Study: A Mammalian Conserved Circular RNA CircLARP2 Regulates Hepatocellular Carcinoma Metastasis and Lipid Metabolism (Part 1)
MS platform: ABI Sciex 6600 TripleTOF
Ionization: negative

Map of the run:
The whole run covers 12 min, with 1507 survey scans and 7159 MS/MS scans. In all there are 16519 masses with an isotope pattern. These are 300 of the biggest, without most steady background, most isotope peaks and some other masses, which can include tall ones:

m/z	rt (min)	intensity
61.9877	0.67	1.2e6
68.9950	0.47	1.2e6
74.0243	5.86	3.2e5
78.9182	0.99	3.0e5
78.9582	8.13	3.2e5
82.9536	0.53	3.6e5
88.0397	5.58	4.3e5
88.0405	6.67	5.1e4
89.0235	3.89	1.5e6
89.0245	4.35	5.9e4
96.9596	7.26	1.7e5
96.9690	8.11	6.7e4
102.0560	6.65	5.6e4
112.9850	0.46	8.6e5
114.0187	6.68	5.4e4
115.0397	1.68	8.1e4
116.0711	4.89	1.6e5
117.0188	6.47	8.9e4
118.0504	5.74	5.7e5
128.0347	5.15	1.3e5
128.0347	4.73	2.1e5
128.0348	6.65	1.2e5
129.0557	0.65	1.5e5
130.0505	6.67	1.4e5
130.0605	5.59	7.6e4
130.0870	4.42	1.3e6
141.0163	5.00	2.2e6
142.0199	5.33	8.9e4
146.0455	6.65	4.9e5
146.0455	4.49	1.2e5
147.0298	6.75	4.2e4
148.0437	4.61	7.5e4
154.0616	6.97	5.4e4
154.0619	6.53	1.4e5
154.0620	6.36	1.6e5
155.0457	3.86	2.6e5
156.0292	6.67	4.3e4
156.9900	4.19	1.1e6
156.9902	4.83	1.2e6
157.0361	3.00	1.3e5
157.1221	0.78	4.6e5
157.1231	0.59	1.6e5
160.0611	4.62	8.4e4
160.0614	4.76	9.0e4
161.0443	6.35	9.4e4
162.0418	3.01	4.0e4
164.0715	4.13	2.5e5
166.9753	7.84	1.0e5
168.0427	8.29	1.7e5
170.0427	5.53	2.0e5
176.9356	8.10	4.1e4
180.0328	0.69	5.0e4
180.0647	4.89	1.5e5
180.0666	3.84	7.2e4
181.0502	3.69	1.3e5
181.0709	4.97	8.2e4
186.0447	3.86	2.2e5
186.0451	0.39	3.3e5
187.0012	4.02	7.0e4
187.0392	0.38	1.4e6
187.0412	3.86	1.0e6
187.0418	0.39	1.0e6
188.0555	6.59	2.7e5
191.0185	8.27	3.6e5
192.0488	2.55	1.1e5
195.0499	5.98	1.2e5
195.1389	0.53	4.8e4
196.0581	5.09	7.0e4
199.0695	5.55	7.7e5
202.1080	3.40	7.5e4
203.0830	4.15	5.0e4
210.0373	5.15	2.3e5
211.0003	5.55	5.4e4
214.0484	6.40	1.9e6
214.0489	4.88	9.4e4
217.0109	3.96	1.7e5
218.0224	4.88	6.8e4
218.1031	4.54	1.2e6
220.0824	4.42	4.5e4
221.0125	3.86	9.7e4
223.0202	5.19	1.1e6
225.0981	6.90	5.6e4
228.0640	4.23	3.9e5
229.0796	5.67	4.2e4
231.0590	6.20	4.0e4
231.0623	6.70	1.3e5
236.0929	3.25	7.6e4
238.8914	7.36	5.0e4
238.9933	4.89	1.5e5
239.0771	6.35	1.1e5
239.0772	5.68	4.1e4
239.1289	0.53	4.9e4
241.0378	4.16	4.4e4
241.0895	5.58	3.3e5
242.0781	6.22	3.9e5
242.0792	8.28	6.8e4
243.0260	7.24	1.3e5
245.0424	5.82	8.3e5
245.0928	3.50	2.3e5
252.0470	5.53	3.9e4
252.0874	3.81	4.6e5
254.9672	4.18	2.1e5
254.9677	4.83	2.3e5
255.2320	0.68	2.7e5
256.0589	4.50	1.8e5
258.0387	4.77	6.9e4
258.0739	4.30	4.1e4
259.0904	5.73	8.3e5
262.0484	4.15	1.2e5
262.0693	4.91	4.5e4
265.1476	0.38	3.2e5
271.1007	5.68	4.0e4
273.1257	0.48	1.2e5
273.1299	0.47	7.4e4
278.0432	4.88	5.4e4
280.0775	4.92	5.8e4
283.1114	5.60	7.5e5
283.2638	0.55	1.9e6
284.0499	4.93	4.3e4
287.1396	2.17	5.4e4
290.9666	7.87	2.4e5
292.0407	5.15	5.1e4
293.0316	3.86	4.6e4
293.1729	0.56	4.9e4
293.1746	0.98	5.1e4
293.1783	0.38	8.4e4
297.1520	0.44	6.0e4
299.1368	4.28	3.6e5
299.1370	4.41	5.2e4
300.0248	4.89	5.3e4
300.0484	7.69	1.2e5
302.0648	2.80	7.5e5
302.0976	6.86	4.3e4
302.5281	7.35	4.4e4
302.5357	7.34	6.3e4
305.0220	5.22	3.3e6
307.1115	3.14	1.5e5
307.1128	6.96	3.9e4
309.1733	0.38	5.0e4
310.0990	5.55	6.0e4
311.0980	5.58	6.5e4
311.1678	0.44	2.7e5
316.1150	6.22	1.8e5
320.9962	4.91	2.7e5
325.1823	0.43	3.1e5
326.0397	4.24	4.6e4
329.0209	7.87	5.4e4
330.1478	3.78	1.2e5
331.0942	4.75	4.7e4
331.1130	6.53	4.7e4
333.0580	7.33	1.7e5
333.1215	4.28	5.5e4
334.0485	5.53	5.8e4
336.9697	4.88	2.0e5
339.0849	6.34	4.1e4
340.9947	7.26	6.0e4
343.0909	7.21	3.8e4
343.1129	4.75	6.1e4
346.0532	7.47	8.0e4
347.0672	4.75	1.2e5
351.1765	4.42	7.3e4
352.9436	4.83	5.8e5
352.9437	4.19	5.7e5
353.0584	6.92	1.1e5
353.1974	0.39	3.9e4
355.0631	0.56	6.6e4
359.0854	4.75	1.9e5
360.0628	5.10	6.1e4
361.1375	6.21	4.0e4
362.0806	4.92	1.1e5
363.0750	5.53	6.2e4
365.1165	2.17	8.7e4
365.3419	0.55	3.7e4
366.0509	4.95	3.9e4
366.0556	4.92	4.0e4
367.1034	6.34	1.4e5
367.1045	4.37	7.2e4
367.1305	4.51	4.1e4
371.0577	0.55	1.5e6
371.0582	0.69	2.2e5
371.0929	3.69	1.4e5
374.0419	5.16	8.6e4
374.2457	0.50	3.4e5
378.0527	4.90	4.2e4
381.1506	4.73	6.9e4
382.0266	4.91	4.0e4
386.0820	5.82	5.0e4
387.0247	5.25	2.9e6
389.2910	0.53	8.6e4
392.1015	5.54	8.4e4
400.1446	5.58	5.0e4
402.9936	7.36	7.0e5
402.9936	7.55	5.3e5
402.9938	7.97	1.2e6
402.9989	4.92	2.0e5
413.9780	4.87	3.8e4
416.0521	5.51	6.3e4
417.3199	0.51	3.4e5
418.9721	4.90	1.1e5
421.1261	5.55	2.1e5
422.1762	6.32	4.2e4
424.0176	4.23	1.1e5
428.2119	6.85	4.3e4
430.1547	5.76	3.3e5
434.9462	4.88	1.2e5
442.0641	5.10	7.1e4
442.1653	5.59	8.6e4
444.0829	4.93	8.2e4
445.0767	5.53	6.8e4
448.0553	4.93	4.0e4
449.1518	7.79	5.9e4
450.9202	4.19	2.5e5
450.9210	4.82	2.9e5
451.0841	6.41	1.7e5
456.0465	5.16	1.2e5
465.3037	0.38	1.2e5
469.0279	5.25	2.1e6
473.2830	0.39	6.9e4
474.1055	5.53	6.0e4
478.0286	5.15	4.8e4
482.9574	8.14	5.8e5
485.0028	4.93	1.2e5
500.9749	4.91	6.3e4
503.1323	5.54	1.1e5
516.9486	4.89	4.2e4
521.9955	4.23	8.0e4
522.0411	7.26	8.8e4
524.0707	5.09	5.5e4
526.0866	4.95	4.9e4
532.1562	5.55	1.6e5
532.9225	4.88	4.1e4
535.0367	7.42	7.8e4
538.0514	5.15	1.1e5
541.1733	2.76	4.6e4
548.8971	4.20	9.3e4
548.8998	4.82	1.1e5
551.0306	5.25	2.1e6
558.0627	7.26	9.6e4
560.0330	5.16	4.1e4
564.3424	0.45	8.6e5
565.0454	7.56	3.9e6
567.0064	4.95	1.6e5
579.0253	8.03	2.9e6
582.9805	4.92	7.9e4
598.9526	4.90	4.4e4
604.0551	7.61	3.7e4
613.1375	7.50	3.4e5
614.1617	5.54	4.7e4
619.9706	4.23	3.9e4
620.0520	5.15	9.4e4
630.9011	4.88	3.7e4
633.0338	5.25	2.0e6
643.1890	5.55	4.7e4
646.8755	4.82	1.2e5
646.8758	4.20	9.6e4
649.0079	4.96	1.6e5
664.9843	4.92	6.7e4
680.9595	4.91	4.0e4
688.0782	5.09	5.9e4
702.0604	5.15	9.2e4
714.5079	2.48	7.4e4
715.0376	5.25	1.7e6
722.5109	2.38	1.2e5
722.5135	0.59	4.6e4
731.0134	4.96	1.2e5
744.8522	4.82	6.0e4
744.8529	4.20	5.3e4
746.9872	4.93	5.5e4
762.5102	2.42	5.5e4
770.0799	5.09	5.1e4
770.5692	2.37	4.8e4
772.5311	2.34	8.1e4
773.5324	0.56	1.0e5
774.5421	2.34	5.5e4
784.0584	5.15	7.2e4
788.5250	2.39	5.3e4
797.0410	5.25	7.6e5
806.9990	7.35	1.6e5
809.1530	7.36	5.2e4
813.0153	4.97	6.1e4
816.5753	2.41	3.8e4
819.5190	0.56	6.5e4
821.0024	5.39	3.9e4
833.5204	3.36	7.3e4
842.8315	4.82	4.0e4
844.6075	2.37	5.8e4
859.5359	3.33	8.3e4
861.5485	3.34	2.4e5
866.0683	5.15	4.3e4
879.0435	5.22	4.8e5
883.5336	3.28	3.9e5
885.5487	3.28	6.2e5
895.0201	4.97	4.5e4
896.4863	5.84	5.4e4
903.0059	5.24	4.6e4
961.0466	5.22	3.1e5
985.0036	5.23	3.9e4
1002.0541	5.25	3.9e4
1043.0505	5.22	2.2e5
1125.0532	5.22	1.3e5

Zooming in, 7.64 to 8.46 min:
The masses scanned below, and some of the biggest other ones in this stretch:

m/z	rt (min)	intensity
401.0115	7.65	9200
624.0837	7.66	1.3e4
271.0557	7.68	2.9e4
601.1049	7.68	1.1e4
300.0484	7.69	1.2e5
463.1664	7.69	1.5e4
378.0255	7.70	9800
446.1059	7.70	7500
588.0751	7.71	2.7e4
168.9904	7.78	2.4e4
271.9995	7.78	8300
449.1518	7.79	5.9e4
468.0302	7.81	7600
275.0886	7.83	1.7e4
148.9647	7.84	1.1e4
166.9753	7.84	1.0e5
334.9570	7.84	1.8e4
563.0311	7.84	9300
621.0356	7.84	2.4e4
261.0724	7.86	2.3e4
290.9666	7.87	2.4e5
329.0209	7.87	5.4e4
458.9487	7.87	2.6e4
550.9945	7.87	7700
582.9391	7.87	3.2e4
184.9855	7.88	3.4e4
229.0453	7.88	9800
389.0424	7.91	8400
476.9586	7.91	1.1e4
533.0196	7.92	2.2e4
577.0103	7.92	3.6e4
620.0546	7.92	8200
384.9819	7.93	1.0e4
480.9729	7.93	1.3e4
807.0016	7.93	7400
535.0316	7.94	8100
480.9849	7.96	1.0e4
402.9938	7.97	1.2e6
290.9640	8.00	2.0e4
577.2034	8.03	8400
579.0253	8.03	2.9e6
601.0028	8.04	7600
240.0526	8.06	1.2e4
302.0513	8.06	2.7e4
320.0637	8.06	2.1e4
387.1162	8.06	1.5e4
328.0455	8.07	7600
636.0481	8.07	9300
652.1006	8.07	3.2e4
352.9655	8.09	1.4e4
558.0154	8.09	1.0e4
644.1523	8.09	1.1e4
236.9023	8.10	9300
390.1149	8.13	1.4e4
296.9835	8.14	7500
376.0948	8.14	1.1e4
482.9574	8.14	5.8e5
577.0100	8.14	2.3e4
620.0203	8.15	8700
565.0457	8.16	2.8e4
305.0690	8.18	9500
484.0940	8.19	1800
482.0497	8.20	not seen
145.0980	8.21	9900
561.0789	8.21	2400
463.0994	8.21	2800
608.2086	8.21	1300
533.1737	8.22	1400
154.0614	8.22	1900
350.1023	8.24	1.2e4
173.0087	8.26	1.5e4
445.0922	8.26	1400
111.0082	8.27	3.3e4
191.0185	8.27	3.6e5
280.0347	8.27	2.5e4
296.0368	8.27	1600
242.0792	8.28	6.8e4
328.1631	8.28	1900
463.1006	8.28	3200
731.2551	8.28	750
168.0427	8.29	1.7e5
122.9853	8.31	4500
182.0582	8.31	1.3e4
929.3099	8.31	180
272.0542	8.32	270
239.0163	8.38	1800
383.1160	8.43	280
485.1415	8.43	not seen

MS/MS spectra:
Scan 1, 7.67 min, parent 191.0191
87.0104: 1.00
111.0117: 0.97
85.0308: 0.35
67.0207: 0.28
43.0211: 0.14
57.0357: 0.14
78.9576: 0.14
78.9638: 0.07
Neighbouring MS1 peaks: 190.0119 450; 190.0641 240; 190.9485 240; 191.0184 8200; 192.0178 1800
Composition C6H7O7-; not identified further. This scan alone may not settle the call. Much of the strong signal is not assigned to this ion.

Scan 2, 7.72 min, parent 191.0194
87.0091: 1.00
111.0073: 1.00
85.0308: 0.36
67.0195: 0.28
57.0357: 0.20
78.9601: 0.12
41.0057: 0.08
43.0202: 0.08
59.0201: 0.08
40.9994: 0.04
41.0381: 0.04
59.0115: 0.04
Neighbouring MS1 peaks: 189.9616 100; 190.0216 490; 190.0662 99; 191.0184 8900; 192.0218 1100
Fragment formulas: 111.0073 C5H3O3-, 87.0091 C3H3O3-, 67.0195 C4H3O-. Neutral formula C6H8O7 ([M-H]-); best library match Citric acid, SMILES O=C(O)CC(O)(CC(=O)O)C(=O)O.

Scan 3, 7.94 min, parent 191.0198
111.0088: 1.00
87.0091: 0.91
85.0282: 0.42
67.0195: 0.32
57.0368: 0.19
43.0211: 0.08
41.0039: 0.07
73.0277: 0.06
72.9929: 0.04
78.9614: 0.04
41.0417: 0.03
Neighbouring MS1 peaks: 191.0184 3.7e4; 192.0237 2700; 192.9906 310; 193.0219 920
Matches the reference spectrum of Citric acid. Formula C6H8O7, ion [M-H]-, structure O=C(O)CC(O)(CC(=O)O)C(=O)O.

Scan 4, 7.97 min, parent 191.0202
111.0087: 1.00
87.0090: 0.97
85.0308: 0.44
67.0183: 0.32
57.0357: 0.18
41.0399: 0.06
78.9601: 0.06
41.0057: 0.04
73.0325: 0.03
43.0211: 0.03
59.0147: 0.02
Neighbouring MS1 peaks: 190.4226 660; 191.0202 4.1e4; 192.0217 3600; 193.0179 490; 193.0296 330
Assigned ions: 111.0087 C5H3O3-, 87.0090 C3H3O3-, 67.0183 C4H3O-, 57.0357 C3H5O-. Citric acid, C6H8O7, [M-H]-, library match (level 2). SMILES OC(=O)CC(O)(CC(=O)O)C(=O)O

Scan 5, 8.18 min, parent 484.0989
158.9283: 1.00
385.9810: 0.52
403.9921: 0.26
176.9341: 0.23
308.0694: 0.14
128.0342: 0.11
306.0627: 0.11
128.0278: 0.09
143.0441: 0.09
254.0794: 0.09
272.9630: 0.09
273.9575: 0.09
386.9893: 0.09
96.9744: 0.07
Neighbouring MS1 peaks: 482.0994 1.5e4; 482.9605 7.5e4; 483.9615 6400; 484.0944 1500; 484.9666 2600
Reads as inorganic or metal-containing ion. Confidence 0.80. The spectrum may be mixed.

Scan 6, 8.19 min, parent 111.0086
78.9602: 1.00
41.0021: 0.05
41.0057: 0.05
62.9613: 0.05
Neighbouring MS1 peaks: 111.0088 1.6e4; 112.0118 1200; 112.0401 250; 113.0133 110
This mass peaks at the same time as that of scan 2, which has this ion among its fragments, so it may be a piece formed before the scan. Without that clue: Composition C5H3O3-; not identified further. Much of the strong signal is not assigned to this ion.

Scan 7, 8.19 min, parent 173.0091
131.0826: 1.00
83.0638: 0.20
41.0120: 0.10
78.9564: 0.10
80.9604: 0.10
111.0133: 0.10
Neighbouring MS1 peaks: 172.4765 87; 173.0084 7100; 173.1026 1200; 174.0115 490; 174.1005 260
Composition C6H5O6-; not identified further. Another ion of the same compound would help confirm this. Much of the strong signal is not assigned to this ion.

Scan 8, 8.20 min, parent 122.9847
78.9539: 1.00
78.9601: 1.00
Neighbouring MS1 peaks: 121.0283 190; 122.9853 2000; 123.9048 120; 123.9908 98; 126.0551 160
C2H4O4P-; most likely C2H5O4P as [M-H]-. No structure assigned. This scan alone may not settle the call. Confidence 0.77.
Ranked candidates for C2H5O4P [M-H]-: phosphonoacetaldehyde, O=CCP(=O)(O)O 0.25 | oxiran-2-ylphosphonic acid, O=P(O)(O)C1CO1 0.03 | other 0.72

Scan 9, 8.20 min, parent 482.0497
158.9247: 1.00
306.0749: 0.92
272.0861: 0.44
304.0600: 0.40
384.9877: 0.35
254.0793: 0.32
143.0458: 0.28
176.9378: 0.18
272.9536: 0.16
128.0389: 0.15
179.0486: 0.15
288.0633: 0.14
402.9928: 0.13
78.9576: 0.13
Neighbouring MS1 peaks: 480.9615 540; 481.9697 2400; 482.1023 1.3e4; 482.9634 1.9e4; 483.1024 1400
C13H19F3N3O9S2-; most likely C11H19N3O7S2 as [M+CF3COO]-. No structure assigned. Confidence 0.80. Class: Carboxylic acids and derivatives. Another ion of the same compound would help confirm this.

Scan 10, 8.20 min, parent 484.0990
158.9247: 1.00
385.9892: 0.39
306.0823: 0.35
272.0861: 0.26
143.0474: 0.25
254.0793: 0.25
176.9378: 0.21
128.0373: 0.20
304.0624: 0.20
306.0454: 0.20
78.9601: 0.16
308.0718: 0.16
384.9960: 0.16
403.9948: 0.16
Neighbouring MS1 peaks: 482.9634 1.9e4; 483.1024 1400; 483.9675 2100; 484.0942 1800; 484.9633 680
Reads as inorganic or metal-containing ion. This scan alone may not settle the call. Confidence 0.78. The spectrum may be mixed.

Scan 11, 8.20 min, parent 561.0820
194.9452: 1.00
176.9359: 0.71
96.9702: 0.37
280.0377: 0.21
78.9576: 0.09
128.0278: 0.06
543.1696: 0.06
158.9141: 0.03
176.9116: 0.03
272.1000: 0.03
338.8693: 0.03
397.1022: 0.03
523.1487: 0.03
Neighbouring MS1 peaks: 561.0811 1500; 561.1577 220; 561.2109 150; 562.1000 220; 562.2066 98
Reads as inorganic or metal-containing ion. Confidence 0.80.

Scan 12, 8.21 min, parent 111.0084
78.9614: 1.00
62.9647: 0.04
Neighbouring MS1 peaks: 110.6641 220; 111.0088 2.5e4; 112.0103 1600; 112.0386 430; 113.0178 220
This mass peaks at the same time as that of scan 2, which has this ion among its fragments, so it may be a piece broken off in the ion source. Without that clue: C5H3O3-; most likely C5H4O3 as [M-H]-. No structure assigned. Much of the strong signal is not assigned to this ion.

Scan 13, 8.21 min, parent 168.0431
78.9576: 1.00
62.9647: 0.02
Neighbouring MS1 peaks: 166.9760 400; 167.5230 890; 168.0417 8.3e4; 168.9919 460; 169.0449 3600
C4H11NO4P-; most likely C4H12NO4P as [M-H]-. No structure assigned. This scan alone may not settle the call. Confidence 0.92.
Ranked candidates for C4H12NO4P [M-H]-: Demanyl phosphate, CN(C)CCOP(=O)(O)O 0.31 | 2-(ethylamino)ethyl dihydrogen phosphate, CCNCCOP(=O)(O)O 0.05 | other 0.64

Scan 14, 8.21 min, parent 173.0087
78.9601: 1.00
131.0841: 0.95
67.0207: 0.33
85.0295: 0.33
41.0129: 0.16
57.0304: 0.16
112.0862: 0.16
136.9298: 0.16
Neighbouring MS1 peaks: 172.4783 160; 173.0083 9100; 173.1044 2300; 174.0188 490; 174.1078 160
Composition C6H5O6-; not identified further. Another ion of the same compound would help confirm this. Much of the strong signal is not assigned to this ion.

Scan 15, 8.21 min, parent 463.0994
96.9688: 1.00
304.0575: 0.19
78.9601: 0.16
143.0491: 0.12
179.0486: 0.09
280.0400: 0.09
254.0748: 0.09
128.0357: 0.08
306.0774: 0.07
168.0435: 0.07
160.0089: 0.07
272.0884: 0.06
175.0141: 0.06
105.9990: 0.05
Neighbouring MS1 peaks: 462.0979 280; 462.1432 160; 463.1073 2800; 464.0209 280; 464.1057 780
No formula scored well. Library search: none.

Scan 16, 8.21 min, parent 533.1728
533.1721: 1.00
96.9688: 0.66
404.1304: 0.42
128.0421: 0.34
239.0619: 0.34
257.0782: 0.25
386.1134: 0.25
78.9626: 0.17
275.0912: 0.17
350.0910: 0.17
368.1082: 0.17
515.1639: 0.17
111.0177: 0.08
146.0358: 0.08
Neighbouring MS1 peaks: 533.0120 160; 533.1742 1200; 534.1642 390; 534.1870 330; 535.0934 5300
Precursor loses H2O to 515.1639, C5H7NO3 to 404.1304. Ion formula probably C20H29N4O13-. Another ion of the same compound would help confirm this. Confidence 0.63.

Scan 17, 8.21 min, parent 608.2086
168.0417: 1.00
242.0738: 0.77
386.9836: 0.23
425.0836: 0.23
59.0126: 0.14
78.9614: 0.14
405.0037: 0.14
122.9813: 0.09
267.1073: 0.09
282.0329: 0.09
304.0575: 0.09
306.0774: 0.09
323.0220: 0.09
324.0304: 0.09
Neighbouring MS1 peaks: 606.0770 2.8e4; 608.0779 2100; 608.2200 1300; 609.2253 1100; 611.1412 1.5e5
By mass alone: 59.0126 C2H3O2-. Tentative formulas, best first: C27H34N3O13- 0.08. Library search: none.

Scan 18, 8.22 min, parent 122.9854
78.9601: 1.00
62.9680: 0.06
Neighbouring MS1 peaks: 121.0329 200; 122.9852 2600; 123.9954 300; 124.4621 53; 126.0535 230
C2H4O4P-; most likely C2H5O4P as [M-H]-. No structure assigned. Confidence 0.98.
Ranked candidates for C2H5O4P [M-H]-: 1-hydroxyethenylphosphonic acid, C=C(O)P(=O)(O)O 0.18 | phosphonoacetaldehyde, O=CCP(=O)(O)O 0.18 | oxiran-2-ylphosphonic acid, O=P(O)(O)C1CO1 0.10 | other 0.54

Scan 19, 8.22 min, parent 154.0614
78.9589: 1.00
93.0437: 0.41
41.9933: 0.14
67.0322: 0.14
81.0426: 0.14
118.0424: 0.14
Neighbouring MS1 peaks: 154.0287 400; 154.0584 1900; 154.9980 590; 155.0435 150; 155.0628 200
Composition C6H8N3O2-; not identified further. This scan alone may not settle the call. Much of the strong signal is not assigned to this ion.

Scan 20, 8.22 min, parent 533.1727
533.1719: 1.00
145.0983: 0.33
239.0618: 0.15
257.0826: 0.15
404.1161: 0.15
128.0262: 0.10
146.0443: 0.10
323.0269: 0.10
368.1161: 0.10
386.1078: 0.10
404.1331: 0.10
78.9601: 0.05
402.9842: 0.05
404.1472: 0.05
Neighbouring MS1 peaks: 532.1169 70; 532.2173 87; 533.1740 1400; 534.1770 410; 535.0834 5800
Ion formula probably C20H29N4O13-. Another ion of the same compound would help confirm this. Confidence 0.50.

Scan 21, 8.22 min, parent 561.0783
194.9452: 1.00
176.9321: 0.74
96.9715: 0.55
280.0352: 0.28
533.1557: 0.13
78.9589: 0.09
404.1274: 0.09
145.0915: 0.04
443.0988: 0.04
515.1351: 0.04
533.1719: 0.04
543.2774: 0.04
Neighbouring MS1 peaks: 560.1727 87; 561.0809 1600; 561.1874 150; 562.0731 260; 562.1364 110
Reads as inorganic or metal-containing ion. Confidence 0.80.

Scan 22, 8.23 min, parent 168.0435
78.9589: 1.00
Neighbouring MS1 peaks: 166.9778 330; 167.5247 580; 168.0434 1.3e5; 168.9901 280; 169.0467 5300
C4H11NO4P-; most likely C4H12NO4P as [M-H]-. No structure assigned. Confidence 0.98.
Ranked candidates for C4H12NO4P [M-H]-: Demanyl phosphate, CN(C)CCOP(=O)(O)O 0.34 | 2-(ethylamino)ethyl dihydrogen phosphate, CCNCCOP(=O)(O)O 0.05 | other 0.61

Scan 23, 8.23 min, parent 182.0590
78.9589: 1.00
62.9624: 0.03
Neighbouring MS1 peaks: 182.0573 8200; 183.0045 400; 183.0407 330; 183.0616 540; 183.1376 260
C5H13NO4P-; most likely C5H14NO4P as [M-H]-. No structure assigned. Confidence 0.98.
Ranked candidates for C5H14NO4P [M-H]-: 2-(propylamino)ethyl dihydrogen phosphate, CCCNCCOP(=O)(O)O (in silico) 0.07 | Phosphocholine, C[N+](C)(C)CCOP(=O)([O-])O 0.06 | other 0.87

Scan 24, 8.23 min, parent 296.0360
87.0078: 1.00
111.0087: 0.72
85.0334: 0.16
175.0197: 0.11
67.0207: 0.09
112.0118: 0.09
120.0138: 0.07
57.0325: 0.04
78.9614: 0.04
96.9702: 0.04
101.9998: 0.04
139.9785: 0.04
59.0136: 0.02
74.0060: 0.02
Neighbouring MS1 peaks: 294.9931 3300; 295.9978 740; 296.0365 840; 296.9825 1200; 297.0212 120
Likely Cystinylglycine, NC(CSSCC(N)C(=O)NCC(=O)O)C(=O)O or a close isomer (C8H15N3O5S2, [M-H]-). This scan alone may not settle the call. Confidence 0.71. The spectrum may be mixed.

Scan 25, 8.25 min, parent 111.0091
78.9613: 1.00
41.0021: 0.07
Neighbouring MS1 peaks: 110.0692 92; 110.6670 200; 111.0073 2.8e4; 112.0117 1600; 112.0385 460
This mass peaks at the same time as that of scan 2, whose fragments include this mass, so it may be a piece formed before the scan. From this scan alone: Composition C5H3O3-; not identified further. Much of the strong signal is not assigned to this ion.

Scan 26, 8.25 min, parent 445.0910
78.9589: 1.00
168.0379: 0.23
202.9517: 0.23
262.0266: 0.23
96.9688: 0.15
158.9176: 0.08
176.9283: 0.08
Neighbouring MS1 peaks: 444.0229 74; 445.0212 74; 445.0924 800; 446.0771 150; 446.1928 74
Reads as inorganic or metal-containing ion. Confidence 0.80.

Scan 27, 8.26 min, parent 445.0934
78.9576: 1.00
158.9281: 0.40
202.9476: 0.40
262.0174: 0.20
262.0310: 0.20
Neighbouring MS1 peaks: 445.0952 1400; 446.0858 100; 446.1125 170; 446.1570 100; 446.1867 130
Reads as inorganic or metal-containing ion. Confidence 0.65.

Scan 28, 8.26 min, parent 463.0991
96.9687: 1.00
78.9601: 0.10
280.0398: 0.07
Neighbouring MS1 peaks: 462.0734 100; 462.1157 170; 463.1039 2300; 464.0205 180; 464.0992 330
No formula scored well. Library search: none.

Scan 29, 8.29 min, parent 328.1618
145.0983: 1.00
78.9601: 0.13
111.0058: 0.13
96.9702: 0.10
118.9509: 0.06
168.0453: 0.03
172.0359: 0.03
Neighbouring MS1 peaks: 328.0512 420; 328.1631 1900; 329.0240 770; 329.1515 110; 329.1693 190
No formula scored well. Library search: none.

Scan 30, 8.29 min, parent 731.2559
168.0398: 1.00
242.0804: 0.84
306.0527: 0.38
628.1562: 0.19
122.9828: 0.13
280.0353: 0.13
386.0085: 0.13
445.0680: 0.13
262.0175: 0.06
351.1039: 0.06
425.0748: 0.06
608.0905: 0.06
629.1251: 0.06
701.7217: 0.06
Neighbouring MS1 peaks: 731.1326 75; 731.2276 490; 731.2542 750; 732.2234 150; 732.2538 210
Tentative formulas, best first: C37H39N4O12- 0.08. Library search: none.

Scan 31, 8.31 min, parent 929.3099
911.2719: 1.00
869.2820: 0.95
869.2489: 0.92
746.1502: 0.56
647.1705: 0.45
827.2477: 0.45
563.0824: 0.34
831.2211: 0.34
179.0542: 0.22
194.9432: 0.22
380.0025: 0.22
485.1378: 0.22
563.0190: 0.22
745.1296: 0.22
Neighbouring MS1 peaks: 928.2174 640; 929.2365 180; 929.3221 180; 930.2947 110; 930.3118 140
Precursor loses C2H4O2 to 869.2820. No formula scored well. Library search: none.

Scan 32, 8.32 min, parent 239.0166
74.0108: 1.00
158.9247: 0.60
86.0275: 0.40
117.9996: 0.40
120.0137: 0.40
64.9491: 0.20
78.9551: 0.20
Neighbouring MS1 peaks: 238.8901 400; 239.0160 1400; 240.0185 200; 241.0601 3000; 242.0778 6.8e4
[M-H]- of C6H12N2O4S2, probably Cystine, NC(CSSCC(N)C(=O)O)C(=O)O.

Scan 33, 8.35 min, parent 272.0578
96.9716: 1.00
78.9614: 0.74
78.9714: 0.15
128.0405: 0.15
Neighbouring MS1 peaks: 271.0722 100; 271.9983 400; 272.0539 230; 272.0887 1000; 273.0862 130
Reads as inorganic or metal-containing ion. Confidence 0.65.

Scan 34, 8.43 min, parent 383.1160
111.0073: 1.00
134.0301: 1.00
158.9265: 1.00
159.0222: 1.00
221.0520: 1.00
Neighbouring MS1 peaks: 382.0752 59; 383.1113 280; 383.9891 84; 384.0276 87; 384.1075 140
Ion formula probably C14H23O12-. This scan alone may not settle the call.

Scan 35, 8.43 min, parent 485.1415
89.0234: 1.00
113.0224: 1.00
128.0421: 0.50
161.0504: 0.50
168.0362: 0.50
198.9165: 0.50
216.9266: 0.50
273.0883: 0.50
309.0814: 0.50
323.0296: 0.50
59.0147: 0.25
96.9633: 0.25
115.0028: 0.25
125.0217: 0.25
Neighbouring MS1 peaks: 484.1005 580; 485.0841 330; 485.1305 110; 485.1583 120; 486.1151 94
By mass alone: 115.0028 C4H3O4-, 89.0234 C3H5O3-, 59.0147 C2H3O2-. Possible markers: 89.0234 (lactate). No formula scored well. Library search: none.

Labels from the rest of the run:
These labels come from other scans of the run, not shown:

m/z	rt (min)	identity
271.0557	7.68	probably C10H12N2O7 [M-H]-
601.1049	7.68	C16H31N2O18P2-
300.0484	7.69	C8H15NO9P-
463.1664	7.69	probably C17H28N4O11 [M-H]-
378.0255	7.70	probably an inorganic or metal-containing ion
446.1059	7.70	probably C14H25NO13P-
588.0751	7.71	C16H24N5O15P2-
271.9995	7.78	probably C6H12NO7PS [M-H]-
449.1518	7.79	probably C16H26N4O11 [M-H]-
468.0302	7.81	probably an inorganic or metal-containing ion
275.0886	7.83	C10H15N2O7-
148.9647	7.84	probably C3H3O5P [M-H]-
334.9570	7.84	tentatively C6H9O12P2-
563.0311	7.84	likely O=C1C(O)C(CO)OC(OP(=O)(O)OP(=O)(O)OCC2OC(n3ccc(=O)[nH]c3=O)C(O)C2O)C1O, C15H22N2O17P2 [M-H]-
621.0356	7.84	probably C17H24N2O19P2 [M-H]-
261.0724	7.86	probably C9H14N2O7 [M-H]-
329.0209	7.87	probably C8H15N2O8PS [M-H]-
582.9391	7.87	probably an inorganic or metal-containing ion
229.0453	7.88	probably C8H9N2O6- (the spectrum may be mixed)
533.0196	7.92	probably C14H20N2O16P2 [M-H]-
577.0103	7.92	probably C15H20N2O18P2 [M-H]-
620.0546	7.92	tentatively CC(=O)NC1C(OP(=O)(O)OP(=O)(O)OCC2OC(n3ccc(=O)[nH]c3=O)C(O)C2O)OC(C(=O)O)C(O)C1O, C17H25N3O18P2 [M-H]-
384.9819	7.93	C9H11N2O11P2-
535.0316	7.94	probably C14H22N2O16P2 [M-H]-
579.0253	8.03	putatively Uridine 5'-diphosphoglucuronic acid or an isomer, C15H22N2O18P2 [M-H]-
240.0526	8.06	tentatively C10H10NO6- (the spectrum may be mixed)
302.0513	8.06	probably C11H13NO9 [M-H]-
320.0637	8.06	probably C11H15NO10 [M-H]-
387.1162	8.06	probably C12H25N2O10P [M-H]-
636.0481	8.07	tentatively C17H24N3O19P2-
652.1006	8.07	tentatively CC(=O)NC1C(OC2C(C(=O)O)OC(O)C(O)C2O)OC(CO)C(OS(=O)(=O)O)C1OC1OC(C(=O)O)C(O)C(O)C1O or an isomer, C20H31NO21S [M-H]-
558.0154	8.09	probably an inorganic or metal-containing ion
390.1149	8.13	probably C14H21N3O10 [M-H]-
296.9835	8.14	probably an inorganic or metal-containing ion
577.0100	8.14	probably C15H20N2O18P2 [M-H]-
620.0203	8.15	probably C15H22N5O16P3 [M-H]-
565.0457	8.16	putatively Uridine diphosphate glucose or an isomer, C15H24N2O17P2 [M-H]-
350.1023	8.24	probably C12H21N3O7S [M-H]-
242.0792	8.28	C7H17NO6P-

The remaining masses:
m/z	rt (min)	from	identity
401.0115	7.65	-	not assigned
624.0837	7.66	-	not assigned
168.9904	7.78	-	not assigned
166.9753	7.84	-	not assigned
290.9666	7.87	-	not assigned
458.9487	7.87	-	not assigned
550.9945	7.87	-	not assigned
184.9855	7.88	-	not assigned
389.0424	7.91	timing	probably [M+CH3COO]- of the molecule that gives 329.0209 (C8H15N2O8PS)
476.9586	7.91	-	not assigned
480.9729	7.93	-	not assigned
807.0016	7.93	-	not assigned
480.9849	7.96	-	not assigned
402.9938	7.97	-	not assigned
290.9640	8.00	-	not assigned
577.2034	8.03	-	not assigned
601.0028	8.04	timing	probably [M+Na-2H]- of the molecule that gives 579.0253 (putatively Uridine 5'-diphosphoglucuronic acid or an isomer)
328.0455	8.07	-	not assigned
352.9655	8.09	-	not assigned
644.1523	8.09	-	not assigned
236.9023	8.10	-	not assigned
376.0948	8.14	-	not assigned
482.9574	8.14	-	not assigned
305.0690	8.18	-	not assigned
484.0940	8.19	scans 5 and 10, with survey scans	probably an isotope peak of 482.1001
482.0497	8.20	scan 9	probably C11H19N3O7S2 [M+CF3COO]- (not in the survey scan, so doubtful)
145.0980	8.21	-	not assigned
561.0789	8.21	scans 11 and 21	probably an inorganic or metal-containing ion
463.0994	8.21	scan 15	not assigned
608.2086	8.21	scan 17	not assigned
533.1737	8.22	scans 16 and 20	tentatively C20H29N4O13-
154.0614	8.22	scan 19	probably C6H8N3O2- (the spectrum may be mixed)
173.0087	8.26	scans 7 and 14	probably C6H5O6- (the spectrum may be mixed)
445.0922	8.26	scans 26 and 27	probably an inorganic or metal-containing ion
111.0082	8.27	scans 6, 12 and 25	probably C5H4O3 [M-H]- (the spectrum may be mixed)
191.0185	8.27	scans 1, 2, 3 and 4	putatively Citric acid, C6H8O7 [M-H]-
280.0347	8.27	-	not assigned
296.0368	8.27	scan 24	likely Cystinylglycine or an isomer, C8H15N3O5S2 [M-H]- (the spectrum may be mixed)
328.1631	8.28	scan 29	not assigned
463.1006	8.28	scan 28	not assigned
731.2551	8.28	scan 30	not assigned
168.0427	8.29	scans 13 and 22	probably C4H12NO4P [M-H]-
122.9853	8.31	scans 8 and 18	probably C2H5O4P [M-H]-
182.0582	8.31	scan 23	probably C5H14NO4P [M-H]-
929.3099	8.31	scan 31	not assigned
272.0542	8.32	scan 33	probably an inorganic or metal-containing ion
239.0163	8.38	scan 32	likely Cystine, C6H12N2O4S2 [M-H]-
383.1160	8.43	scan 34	tentatively C14H23O12-
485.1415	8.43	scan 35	not assigned

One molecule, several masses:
- At 7.87 min, 2 masses probably come from one molecule, C8H15N2O8PS: 329.0209 [M-H]- and 389.0424 [M+CH3COO]-.
- At 8.03 min, 2 masses probably come from one molecule, putatively Uridine 5'-diphosphoglucuronic acid or an isomer (C15H22N2O18P2): 579.0253 [M-H]- and 601.0028 [M+Na-2H]-.